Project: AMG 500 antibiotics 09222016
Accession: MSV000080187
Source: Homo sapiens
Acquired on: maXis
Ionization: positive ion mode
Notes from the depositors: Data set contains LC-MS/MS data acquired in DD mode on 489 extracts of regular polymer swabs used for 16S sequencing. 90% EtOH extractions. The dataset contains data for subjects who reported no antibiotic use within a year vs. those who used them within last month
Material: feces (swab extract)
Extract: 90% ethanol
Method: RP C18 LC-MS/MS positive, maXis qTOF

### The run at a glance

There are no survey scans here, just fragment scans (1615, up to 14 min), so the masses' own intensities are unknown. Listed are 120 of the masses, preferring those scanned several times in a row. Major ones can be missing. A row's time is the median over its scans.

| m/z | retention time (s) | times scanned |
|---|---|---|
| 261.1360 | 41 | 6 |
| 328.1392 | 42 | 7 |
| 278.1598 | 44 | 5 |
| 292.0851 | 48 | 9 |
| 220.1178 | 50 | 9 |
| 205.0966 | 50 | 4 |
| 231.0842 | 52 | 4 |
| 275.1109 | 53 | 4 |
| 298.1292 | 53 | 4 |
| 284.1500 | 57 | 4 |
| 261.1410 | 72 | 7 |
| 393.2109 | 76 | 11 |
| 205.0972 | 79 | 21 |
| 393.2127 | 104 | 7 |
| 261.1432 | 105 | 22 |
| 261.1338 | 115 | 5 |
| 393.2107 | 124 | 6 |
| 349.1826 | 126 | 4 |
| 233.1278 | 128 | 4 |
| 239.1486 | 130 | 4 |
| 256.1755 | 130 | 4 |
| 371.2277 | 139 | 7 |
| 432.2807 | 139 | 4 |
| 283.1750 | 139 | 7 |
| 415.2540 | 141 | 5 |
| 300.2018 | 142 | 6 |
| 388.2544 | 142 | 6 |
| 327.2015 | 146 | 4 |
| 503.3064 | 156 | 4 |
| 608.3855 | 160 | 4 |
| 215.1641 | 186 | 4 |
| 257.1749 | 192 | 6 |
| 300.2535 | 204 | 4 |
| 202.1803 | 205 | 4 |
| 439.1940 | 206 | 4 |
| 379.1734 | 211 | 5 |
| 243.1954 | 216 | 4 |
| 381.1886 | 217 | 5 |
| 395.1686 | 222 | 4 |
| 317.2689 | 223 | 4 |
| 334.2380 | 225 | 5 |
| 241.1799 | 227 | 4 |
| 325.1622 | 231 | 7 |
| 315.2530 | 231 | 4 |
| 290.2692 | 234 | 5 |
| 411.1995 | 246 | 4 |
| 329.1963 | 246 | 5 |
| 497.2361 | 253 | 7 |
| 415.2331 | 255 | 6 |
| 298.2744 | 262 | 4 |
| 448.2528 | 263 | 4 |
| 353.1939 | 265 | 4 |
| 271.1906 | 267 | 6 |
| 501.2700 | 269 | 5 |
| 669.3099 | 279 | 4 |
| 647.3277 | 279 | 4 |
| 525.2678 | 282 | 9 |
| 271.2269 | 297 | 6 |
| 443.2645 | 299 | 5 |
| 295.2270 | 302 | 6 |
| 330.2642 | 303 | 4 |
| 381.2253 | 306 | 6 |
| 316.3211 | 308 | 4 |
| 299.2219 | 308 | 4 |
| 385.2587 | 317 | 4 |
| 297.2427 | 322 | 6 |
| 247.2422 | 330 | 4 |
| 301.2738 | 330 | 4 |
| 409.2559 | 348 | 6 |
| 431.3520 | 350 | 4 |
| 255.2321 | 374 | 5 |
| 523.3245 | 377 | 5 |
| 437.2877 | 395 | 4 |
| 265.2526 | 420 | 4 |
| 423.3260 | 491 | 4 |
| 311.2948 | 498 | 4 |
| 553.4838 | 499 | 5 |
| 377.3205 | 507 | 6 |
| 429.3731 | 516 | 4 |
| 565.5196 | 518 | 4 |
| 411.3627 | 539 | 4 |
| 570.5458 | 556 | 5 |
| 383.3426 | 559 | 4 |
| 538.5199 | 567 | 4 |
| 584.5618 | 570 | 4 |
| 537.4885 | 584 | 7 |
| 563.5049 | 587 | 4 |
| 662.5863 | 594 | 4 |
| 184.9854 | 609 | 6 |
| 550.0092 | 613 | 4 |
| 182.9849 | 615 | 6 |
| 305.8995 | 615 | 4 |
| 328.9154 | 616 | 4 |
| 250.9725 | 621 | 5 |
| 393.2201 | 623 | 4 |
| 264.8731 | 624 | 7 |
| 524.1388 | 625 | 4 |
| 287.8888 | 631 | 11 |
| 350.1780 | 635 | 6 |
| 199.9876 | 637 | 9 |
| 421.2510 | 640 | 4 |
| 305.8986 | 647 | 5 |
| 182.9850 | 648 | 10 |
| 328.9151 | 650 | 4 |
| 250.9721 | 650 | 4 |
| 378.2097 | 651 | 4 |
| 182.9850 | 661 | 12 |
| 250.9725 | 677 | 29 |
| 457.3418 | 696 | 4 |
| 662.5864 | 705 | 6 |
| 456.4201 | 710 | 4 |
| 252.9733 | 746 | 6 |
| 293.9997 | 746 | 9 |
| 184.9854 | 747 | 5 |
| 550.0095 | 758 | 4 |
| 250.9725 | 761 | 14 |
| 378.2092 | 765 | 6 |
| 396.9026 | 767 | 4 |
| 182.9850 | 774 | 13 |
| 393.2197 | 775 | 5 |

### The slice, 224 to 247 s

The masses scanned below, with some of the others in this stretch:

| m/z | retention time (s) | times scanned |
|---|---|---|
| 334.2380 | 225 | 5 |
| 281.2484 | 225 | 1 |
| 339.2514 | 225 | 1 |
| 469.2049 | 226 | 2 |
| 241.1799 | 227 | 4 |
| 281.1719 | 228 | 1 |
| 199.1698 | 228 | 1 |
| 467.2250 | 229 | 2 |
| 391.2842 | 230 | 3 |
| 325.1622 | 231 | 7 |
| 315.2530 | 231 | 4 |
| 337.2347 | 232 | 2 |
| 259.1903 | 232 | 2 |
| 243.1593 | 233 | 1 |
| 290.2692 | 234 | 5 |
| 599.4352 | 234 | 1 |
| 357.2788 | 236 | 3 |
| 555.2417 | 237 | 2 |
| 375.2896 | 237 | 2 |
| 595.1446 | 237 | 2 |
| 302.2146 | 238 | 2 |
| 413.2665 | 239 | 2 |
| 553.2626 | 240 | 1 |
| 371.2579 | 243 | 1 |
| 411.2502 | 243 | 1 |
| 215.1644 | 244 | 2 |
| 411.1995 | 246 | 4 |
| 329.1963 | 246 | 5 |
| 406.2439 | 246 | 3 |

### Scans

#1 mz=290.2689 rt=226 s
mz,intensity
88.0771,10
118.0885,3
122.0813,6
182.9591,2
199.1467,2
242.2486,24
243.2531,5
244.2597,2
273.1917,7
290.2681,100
Ion formula C16H36NO3+; adduct and structure open. A better scan would help confirm this.

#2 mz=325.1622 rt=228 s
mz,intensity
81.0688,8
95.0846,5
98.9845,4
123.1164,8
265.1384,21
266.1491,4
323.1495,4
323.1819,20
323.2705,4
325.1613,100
Tentative composition C15H26NaO6+.

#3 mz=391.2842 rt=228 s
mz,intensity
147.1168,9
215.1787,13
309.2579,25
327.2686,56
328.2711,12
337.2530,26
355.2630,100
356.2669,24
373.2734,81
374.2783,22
[M+H]+ of C24H38O4; best candidate, uncertain: 12-Ketolithocholic acid, CC(CCC(=O)O)C1CCC2C3CCC4CC(O)CCC4(C)C3CC(=O)C12C. Likely class: Steroids and steroid derivatives.
Fragment ions: m/z 147.1168 C11H15+; m/z 215.1787 C16H23+; m/z 355.2630 C24H35O2+; m/z 373.2734 C24H37O3+
Possible structures for C24H38O4 [M+H]+ (probability): 12-Ketolithocholic acid, CC(CCC(=O)O)C1CCC2C3CCC4CC(O)CCC4(C)C3CC(=O)C12C 0.59; CC(CCC(=O)O)C1CCC2C3CCC4CCCCC4(C)C3C(=O)C(O)C12C 0.07; 3beta-Hydroxy-11-oxo-5beta-cholan-24-oic Acid, CC(CCC(=O)O)C1CCC2C3CCC4CC(O)CCC4(C)C3C(=O)CC12C 0.04; 3a,7k-chenodeoxy-cholic-acid, CC(CCC(=O)O)C1CCC2C3C(=O)CC4CC(O)CCC4(C)C3CCC12C 0.04; 7beta-Hydroxy-12-oxo-5beta-cholan-24-oic Acid, CC(CCC(=O)O)C1CCC2C3C(O)CC4CCCCC4(C)C3CC(=O)C12C 0.04; other 0.22

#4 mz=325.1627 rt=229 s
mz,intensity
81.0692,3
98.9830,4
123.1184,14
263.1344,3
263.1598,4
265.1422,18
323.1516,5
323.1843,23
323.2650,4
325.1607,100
Tentative composition C15H26NaO6+. A better scan would help confirm this.

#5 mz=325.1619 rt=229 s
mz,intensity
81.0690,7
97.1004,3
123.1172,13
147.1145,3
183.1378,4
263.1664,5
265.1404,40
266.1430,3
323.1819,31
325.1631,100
Losses from the precursor: C2H4O2 to 265.1404. Small ions: 97.1004 C7H13+. No confident formula. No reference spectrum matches.

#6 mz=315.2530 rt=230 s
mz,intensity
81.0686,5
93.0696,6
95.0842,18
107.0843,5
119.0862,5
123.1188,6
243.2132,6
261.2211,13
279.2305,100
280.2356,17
Ion formula C18H35O4+; adduct and structure open. A better scan would help confirm this.
Fragment ions: m/z 93.0696 C7H9+; m/z 107.0843 C8H11+; m/z 261.2211 C18H29O+; m/z 279.2305 C18H31O2+
Possible structures for C18H34O4 [M+H]+ (probability): Dibutyl sebacate, CCCCOC(=O)CCCCCCCCC(=O)OCCCC 0.06; other 0.94

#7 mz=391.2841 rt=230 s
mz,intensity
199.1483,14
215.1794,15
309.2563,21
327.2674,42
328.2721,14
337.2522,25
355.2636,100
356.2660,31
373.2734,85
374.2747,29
[M+H]+ of C24H38O4; best candidate, uncertain: 12-Ketolithocholic acid, CC(CCC(=O)O)C1CCC2C3CCC4CC(O)CCC4(C)C3CC(=O)C12C. Likely class: Steroids and steroid derivatives.
Fragment ions: m/z 199.1483 C15H19+; m/z 215.1794 C16H23+; m/z 309.2563 C23H33+; m/z 327.2674 C23H35O+; m/z 337.2522 C24H33O+; m/z 373.2734 C24H37O3+
Possible structures for C24H38O4 [M+H]+ (probability): 12-Ketolithocholic acid, CC(CCC(=O)O)C1CCC2C3CCC4CC(O)CCC4(C)C3CC(=O)C12C 0.58; CC(CCC(=O)O)C1CCC2C3CCC4CCCCC4(C)C3C(=O)C(O)C12C 0.07; 3beta-Hydroxy-11-oxo-5beta-cholan-24-oic Acid, CC(CCC(=O)O)C1CCC2C3CCC4CC(O)CCC4(C)C3C(=O)CC12C 0.04; 3a,7k-chenodeoxy-cholic-acid, CC(CCC(=O)O)C1CCC2C3C(=O)CC4CC(O)CCC4(C)C3CCC12C 0.04; 7beta-Hydroxy-12-oxo-5beta-cholan-24-oic Acid, CC(CCC(=O)O)C1CCC2C3C(O)CC4CCCCC4(C)C3CC(=O)C12C 0.04; other 0.23

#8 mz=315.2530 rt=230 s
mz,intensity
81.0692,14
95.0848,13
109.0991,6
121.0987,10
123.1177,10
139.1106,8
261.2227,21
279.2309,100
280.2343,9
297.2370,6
Likely formula C18H34O4 ([M+H]+, ion C18H35O4+). A better scan would help confirm this.
Fragment ions: m/z 81.0692 C6H9+; m/z 95.0848 C7H11+; m/z 139.1106 C9H15O+; m/z 279.2309 C18H31O2+

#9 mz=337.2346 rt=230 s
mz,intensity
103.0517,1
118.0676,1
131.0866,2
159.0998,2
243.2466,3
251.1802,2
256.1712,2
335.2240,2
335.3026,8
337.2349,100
Appears at about the same time as scan 8, and the two masses fit one molecule, C18H34O4, as [M+H]+ there and [M+Na]+ here. That would make the ion C18H34NaO4+.

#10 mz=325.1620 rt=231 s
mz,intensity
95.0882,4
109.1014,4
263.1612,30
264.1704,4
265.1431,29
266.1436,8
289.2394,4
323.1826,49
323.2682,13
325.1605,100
Tentative composition C15H26NaO6+.

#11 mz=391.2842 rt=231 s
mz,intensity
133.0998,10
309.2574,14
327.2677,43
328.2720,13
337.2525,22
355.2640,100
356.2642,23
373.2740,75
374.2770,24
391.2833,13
Ion formula C24H39O4+; adduct and structure open. A better scan would help confirm this.

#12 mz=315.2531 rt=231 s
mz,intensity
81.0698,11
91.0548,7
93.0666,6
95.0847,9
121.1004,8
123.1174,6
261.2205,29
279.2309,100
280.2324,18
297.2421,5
Ion formula C18H35O4+; adduct and structure open.
Fragment ions: m/z 81.0698 C6H9+; m/z 91.0548 C7H7+; m/z 95.0847 C7H11+; m/z 121.1004 C9H13+; m/z 123.1174 C9H15+; m/z 261.2205 C18H29O+; m/z 279.2309 C18H31O2+; m/z 297.2421 C18H33O3+

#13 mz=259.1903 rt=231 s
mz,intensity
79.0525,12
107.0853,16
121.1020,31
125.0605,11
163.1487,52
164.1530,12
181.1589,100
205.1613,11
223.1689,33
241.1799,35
Likely formula C14H26O4 ([M+H]+, ion C14H27O4+).
Fragment ions: m/z 107.0853 C8H11+; m/z 181.1589 C12H21O+; m/z 223.1689 C14H23O2+; m/z 241.1799 C14H25O3+

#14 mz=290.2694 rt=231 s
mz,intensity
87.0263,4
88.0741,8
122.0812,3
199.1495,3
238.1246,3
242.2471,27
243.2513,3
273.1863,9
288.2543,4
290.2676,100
Tentative composition C16H36NO3+.

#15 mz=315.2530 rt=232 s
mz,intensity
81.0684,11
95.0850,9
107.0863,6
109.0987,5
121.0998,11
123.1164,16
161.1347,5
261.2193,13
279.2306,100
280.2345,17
Ion formula C18H35O4+; adduct and structure open. A better scan would help confirm this.
Fragment ions: m/z 95.0850 C7H11+; m/z 121.0998 C9H13+; m/z 123.1164 C9H15+; m/z 279.2306 C18H31O2+
Possible structures for C18H34O4 [M+H]+ (probability): Dibutyl sebacate, CCCCOC(=O)CCCCCCCCC(=O)OCCCC 0.06; other 0.94

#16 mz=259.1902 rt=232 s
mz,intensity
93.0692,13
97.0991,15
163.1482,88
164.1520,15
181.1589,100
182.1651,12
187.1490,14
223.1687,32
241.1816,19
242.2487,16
Ion formula C14H27O4+; adduct and structure open.
Fragment ions: m/z 93.0692 C7H9+; m/z 163.1482 C12H19+; m/z 181.1589 C12H21O+; m/z 223.1687 C14H23O2+

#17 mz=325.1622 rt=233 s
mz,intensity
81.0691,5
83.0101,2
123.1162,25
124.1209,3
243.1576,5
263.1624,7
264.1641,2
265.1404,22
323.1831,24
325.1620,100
Likely formula C15H26O6 ([M+Na]+, ion C15H26NaO6+).
Fragment ions: m/z 81.0691 C6H9+; m/z 83.0101 C2H4NaO2+; m/z 123.1162 C9H15+; m/z 243.1576 C13H23O4+; m/z 265.1404 C13H22NaO4+; m/z 325.1620 C15H26NaO6+ precursor
Possible structures for C15H26O6 [M+Na]+ (probability): 2,2-bis(acetyloxymethyl)heptyl acetate, CCCCCC(COC(C)=O)(COC(C)=O)COC(C)=O 0.08; (3,6-diacetyloxy-2,4-dimethylheptyl) acetate, CC(=O)OCC(C)C(OC(C)=O)C(C)CC(C)OC(C)=O 0.08; other 0.84

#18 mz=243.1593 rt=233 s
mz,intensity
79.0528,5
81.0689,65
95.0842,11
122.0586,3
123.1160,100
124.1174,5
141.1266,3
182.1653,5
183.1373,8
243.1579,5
Likely formula C13H22O4 ([M+H]+, ion C13H23O4+).
Fragment ions: m/z 81.0689 C6H9+; m/z 95.0842 C7H11+; m/z 123.1160 C9H15+; m/z 183.1373 C11H19O2+; m/z 243.1579 C13H23O4+ precursor

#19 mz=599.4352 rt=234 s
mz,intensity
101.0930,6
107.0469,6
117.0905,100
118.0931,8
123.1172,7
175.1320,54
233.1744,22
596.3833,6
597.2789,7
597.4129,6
[M+H]+ of C30H62O11; best candidate, uncertain: PPG (10), CC(O)COC(C)COC(C)COC(C)COC(C)COC(C)COC(C)COC(C)COC(C)COC(C)CO. Likely class: Organooxygen compounds. A better scan would help confirm this.
Fragment ions: m/z 117.0905 C6H13O2+; m/z 123.1172 C9H15+; m/z 175.1320 C9H19O3+; m/z 233.1744 C12H25O4+
Possible structures for C30H62O11 [M+H]+ (probability): PPG (10), CC(O)COC(C)COC(C)COC(C)COC(C)COC(C)COC(C)COC(C)COC(C)COC(C)CO 0.55; CC(O)COC(C)COC(C)COC(C)COC(C)COCC(C)OCC(C)OCC(C)OCC(C)OCC(C)O 0.14; other 0.31

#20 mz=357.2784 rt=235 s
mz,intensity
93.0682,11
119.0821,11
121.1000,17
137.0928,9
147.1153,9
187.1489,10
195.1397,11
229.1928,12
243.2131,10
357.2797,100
Tentative composition C24H37O2+.

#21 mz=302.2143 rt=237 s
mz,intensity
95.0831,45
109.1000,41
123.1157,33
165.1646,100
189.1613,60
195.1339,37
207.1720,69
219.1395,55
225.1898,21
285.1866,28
Ion formula C16H32NO2S+; adduct and structure open. A better scan would help confirm this.

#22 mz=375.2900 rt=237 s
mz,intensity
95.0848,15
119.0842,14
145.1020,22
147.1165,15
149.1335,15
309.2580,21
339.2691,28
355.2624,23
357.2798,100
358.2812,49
Ion formula C24H39O3+; adduct and structure open.

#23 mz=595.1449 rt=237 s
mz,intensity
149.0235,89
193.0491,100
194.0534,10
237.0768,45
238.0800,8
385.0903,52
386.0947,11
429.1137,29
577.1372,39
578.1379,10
Best formula C24H19FN10O8 as [M+H]+; not identified further.

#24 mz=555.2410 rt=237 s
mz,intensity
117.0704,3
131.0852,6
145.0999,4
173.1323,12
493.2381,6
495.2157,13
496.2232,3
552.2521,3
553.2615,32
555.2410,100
Small ions: 173.1323 C13H17+, 131.0852 C10H11+. No confident formula. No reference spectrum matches.

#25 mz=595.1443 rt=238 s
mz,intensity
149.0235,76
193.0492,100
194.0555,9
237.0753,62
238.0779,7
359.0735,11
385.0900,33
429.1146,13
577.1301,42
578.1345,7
[M+H]+ of C30H26O13; best candidate, uncertain: O=C(O)c1ccc(C(=O)OCCOC(=O)c2ccc(C(=O)OCCOC(=O)c3ccc(C(=O)OCCO)cc3)cc2)cc1.
Fragment ions: m/z 149.0235 C8H5O3+; m/z 193.0492 C10H9O4+; m/z 237.0753 C12H13O5+; m/z 385.0900 C20H17O8+
Possible structures for C30H26O13 [M+H]+ (probability): O=C(O)c1ccc(C(=O)OCCOC(=O)c2ccc(C(=O)OCCOC(=O)c3ccc(C(=O)OCCO)cc3)cc2)cc1 0.60; other 0.40

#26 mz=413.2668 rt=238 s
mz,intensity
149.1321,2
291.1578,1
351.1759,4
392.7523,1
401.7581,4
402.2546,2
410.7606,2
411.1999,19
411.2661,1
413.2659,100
Tentative composition C24H38NaO4+. A better scan would help confirm this.

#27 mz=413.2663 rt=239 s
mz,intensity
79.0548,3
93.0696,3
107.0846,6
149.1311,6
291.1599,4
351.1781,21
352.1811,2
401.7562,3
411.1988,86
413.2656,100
Tentative composition C24H38NaO4+. A better scan would help confirm this.

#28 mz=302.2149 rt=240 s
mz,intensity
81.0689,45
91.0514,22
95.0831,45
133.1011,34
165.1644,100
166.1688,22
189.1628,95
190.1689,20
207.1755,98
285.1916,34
No confident formula. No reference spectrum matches.

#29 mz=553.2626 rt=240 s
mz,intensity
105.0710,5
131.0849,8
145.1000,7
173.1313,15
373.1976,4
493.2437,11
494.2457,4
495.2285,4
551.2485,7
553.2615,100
Ion formula C26H42NaO11+; adduct and structure open.

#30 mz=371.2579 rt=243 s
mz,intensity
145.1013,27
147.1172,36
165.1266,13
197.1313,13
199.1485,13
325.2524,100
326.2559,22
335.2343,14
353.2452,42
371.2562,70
Ion formula C24H35O3+; adduct and structure open. Likely class: Steroids and steroid derivatives.
Fragment ions: m/z 145.1013 C11H13+; m/z 147.1172 C11H15+; m/z 165.1266 C11H17O+; m/z 197.1313 C15H17+; m/z 325.2524 C23H33O+; m/z 353.2452 C24H33O2+; m/z 371.2562 C24H35O3+ precursor
Possible structures for C24H34O3 [M+H]+ (probability): CC(CCC(=O)O)C1CCC2C3C=CC4C=CCCC4(C)C3CC(=O)C12C (in silico) 0.10; 3-Oxo-5beta-chola-8(14),11-dien-24-oic Acid, CC(CCC(=O)O)C1CCC2=C3CCC4CC(=O)CCC4(C)C3C=CC21C 0.04; other 0.86

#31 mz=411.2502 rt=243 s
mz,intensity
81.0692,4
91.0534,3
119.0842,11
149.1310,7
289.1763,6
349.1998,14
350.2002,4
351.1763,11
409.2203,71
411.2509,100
Tentative composition C24H36NaO4+. A better scan would help confirm this.

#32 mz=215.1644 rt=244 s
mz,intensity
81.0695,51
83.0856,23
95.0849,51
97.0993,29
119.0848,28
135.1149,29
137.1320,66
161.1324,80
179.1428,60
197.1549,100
Likely formula C12H22O3 ([M+H]+, ion C12H23O3+).
Fragment ions: m/z 81.0695 C6H9+; m/z 83.0856 C6H11+; m/z 95.0849 C7H11+; m/z 119.0848 C9H11+; m/z 137.1320 C10H17+; m/z 161.1324 C12H17+; m/z 179.1428 C12H19O+

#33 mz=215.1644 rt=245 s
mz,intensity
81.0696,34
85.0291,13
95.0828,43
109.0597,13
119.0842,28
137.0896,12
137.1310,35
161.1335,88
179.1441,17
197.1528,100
Losses from the precursor: H2O to 197.1528. Small ions: 81.0696 C6H9+. No confident formula. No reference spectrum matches.

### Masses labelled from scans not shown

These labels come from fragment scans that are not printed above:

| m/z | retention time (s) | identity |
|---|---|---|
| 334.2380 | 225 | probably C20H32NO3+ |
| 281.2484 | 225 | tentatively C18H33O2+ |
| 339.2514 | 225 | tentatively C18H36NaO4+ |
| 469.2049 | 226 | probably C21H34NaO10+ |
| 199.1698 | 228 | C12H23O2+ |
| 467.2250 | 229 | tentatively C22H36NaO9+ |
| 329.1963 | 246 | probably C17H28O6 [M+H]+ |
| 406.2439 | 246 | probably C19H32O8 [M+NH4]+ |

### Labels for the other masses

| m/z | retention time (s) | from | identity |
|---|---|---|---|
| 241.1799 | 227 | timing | probably [M+H-H2O]+ of the molecule that gives 259.1903 (C14H26O4) |
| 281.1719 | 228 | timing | probably [M+Na]+ of the molecule that gives 259.1903 (C14H26O4) |
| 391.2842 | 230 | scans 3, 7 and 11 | tentatively 12-Ketolithocholic acid, C24H38O4 [M+H]+ |
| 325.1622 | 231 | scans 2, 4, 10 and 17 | probably C15H26O6 [M+Na]+ |
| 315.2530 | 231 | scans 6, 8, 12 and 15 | probably C18H34O4 [M+H]+ |
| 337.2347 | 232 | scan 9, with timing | probably [M+Na]+ of the molecule that gives 315.2530 (C18H34O4) |
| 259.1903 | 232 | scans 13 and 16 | probably C14H26O4 [M+H]+ |
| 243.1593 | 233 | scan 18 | probably C13H22O4 [M+H]+ |
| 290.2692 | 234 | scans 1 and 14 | probably C16H36NO3+ |
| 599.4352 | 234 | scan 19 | tentatively PPG (10), C30H62O11 [M+H]+, usually a lab contaminant |
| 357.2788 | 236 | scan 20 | tentatively C24H37O2+ |
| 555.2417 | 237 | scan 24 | unlabelled |
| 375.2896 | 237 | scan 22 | probably C24H39O3+ |
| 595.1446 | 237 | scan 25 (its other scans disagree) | tentatively O=C(O)c1ccc(C(=O)OCCOC(=O)c2ccc(C(=O)OCCOC(=O)c3ccc(C(=O)OCCO)cc3)cc2)cc1, C30H26O13 [M+H]+, usually a lab contaminant |
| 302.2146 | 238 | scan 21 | probably C16H32NO2S+ |
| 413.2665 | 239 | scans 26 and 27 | tentatively C24H38NaO4+ |
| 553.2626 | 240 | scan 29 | probably C26H42NaO11+ |
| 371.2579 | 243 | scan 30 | C24H35O3+ |
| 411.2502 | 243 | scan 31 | tentatively C24H36NaO4+ |
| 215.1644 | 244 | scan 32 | probably C12H22O3 [M+H]+ |
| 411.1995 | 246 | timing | probably [M+Na]+ of the molecule that gives 406.2439 (C19H32O8) |

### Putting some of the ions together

- At 231 s, 2 masses probably come from one molecule, C18H34O4: 315.2530 [M+H]+ and 337.2347 [M+Na]+.
- At 232 s, 3 masses probably come from one molecule, C14H26O4: 259.1903 [M+H]+, 281.1719 [M+Na]+ and 241.1799 [M+H-H2O]+.
- At 246 s, 2 masses probably come from one molecule, C19H32O8: 406.2439 [M+NH4]+ and 411.1995 [M+Na]+.